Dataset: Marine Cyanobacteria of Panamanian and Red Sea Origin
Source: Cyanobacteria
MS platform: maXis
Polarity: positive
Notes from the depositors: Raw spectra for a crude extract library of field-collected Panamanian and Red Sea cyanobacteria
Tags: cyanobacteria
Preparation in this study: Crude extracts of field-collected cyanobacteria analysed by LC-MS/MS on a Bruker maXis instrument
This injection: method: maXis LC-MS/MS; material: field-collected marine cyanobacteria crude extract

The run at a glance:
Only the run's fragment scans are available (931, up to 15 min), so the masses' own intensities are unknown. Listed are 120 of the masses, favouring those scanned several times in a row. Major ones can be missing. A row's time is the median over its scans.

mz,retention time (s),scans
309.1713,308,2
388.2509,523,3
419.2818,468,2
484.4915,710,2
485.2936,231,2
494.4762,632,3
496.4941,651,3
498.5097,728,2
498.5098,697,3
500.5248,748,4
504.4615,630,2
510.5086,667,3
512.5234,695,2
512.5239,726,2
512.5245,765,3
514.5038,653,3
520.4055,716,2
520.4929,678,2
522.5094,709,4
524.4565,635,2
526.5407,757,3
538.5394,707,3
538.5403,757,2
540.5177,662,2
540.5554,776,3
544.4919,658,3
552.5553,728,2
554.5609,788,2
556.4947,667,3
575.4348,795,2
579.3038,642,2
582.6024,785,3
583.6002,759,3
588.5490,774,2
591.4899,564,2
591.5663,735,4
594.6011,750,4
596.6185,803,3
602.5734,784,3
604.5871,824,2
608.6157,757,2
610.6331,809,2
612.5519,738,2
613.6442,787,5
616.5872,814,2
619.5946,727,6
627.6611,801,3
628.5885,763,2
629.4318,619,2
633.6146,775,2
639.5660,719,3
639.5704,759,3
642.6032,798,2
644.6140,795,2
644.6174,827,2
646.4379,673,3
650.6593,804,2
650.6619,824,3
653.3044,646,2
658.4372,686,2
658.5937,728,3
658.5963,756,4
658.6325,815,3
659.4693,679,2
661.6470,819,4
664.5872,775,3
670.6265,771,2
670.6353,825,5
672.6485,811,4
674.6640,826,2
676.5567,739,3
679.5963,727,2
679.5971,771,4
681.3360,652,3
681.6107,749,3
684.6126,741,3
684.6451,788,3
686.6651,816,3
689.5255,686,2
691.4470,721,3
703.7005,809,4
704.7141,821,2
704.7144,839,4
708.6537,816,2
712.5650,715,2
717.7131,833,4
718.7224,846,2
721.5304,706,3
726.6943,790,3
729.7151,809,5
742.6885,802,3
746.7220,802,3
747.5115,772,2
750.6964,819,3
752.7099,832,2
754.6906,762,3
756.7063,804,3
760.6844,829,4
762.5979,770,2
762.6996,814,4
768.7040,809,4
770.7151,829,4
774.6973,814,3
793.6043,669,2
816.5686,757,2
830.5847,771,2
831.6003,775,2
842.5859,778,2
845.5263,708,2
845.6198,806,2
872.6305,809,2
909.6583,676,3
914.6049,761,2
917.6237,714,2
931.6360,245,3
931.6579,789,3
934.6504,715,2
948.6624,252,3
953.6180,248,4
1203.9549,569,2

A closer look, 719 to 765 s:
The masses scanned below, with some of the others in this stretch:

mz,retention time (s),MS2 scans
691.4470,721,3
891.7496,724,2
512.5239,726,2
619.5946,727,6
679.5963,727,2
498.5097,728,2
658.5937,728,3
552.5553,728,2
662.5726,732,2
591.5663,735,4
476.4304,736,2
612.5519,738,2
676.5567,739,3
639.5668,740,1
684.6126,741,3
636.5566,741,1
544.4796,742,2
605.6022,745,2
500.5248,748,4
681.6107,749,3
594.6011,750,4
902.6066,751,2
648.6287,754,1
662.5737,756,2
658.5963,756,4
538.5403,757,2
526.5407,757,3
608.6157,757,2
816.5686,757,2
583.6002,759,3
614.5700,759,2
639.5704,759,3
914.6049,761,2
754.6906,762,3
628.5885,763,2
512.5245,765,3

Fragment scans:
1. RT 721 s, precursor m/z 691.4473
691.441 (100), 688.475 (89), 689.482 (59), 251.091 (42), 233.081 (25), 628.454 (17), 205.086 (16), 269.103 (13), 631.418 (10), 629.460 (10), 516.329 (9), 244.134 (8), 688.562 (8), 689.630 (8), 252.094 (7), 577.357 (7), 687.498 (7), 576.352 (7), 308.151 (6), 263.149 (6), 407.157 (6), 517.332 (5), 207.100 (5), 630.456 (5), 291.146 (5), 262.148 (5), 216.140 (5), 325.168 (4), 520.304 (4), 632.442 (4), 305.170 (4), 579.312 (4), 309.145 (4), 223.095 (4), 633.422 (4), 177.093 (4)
Tentative composition C37H64NaO10+.

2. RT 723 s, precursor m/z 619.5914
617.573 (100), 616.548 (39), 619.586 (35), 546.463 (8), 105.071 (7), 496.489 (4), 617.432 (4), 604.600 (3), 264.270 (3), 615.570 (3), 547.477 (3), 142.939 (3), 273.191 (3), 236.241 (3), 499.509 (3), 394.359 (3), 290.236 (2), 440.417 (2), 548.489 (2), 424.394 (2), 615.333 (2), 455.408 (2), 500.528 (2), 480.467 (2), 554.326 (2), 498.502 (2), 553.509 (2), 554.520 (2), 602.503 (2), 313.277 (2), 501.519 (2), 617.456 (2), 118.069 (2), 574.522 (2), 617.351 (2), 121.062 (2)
Reads as inorganic or metal-containing ion.

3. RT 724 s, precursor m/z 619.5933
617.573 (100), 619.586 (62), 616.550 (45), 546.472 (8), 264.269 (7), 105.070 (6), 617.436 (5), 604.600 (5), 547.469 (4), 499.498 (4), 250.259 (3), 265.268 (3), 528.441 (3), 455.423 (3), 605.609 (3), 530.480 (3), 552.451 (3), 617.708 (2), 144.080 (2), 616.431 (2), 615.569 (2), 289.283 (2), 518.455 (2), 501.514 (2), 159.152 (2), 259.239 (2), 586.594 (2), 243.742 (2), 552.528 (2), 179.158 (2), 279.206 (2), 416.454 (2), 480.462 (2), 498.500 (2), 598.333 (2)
Reads as inorganic or metal-containing ion.

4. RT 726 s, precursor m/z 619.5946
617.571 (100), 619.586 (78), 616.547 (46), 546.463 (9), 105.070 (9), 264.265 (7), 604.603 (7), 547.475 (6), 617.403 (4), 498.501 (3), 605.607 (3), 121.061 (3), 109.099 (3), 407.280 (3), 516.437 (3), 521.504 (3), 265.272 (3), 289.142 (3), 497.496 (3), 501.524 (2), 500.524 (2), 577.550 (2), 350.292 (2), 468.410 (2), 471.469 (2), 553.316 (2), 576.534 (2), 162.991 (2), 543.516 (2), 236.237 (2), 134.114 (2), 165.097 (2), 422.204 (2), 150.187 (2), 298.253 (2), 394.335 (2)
Reads as inorganic or metal-containing ion.

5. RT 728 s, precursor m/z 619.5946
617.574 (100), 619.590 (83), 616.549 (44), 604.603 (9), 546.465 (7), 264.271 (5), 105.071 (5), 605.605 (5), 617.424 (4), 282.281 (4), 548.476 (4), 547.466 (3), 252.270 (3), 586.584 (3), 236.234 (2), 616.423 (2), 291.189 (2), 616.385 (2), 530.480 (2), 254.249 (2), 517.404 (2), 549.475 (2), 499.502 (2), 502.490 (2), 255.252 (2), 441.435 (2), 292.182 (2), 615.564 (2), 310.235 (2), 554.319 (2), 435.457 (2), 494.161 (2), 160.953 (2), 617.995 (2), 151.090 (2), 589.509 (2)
Reads as inorganic or metal-containing ion.

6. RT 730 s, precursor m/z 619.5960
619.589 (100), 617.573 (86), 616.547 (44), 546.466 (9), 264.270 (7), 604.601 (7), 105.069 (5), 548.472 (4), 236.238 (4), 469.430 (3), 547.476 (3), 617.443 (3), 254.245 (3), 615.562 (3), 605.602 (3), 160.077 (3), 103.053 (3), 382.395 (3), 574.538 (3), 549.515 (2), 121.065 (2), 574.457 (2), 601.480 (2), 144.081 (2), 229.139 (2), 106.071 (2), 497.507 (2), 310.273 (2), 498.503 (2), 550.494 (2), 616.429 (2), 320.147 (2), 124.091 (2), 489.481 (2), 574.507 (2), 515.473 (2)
Reads as inorganic or metal-containing ion.

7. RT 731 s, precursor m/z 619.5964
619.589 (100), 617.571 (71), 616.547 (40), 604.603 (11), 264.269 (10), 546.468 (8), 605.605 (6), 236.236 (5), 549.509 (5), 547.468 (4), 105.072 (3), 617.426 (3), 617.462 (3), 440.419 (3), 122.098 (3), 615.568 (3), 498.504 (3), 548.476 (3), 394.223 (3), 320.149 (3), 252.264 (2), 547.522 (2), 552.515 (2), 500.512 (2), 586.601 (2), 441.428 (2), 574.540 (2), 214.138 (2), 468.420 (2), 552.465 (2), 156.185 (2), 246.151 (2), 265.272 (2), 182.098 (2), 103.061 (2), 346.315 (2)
Reads as inorganic or metal-containing ion.

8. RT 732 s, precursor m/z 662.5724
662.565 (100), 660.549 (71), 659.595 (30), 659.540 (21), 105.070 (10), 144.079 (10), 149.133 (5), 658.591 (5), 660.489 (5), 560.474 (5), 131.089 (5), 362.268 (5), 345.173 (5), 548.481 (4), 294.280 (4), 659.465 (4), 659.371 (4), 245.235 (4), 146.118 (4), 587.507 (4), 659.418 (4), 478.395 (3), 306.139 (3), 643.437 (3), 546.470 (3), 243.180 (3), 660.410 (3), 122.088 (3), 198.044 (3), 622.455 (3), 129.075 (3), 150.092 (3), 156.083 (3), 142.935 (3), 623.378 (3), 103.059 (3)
Tentative composition C41H76NO5+.

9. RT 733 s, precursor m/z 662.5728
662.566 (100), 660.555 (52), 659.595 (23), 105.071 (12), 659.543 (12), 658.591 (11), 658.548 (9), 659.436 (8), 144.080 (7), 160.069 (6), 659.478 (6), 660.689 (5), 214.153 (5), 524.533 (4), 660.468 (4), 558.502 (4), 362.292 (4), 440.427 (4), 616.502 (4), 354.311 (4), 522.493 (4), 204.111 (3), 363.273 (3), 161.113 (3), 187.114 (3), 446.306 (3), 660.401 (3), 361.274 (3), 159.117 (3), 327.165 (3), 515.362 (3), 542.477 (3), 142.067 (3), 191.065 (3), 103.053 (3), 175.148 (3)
Tentative composition C41H76NO5+.

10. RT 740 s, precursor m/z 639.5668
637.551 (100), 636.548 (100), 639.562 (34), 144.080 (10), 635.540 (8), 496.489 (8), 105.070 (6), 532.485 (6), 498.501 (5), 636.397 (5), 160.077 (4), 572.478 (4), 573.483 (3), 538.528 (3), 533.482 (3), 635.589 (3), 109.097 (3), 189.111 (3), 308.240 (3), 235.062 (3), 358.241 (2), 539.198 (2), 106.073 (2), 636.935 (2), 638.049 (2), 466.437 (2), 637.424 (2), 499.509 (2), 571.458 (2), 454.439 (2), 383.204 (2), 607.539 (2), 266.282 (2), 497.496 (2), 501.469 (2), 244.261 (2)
Reads as inorganic or metal-containing ion.

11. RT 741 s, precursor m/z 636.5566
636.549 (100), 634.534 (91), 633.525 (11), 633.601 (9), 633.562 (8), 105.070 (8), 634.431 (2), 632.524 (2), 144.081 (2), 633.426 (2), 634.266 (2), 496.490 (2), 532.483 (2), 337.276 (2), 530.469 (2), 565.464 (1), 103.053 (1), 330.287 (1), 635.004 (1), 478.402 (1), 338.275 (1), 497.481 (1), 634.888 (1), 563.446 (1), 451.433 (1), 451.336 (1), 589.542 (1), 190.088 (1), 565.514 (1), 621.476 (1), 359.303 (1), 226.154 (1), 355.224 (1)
Reads as inorganic or metal-containing ion.

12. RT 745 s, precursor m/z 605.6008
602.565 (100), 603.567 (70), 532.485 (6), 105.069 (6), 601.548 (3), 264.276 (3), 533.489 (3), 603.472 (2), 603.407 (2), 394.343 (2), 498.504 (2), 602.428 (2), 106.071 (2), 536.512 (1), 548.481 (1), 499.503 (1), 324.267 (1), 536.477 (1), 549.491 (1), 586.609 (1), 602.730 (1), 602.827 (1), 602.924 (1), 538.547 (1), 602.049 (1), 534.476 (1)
Reads as inorganic or metal-containing ion.

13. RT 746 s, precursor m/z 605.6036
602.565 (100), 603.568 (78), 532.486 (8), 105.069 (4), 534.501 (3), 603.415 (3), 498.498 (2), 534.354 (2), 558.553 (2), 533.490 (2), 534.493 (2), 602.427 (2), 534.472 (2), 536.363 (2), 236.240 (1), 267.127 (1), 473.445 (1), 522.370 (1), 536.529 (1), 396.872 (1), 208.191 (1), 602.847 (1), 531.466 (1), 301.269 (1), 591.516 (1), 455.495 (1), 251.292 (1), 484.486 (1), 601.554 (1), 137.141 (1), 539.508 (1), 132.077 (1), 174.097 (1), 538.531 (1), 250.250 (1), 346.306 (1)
Reads as inorganic or metal-containing ion.

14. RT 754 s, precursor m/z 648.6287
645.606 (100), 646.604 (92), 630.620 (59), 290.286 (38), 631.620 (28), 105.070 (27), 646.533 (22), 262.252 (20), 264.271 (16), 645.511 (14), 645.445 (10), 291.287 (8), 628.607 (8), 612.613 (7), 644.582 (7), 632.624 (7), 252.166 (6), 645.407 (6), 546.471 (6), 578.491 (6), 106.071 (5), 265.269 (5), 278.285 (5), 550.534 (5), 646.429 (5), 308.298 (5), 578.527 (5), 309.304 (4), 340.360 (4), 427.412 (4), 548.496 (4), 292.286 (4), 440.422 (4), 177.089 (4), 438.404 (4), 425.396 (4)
Tentative composition C42H82NO3+.

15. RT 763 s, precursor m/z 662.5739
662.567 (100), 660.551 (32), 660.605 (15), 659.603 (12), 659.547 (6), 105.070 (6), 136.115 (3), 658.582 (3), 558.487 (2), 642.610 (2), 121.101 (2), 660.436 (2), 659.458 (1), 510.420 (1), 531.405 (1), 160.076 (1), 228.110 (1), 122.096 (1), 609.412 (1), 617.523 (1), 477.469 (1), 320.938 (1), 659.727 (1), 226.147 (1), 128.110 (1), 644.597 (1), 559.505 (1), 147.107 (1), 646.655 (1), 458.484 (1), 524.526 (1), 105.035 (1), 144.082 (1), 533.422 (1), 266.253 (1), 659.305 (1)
Tentative composition C41H76NO5+.

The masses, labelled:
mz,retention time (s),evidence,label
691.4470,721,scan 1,tentatively C37H64NaO10+
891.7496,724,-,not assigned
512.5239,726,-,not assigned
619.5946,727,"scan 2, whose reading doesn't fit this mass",not assigned
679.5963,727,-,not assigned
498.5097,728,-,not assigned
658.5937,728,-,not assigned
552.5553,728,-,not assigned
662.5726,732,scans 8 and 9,tentatively C41H76NO5+
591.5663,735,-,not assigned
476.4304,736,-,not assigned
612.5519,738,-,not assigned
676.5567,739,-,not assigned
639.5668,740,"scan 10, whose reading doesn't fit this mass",not assigned
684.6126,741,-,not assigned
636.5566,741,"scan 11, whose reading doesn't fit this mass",not assigned
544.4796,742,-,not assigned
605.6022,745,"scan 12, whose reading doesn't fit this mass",not assigned
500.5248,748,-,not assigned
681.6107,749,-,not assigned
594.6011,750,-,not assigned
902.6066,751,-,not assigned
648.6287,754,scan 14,tentatively C42H82NO3+
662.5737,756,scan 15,tentatively C41H76NO5+
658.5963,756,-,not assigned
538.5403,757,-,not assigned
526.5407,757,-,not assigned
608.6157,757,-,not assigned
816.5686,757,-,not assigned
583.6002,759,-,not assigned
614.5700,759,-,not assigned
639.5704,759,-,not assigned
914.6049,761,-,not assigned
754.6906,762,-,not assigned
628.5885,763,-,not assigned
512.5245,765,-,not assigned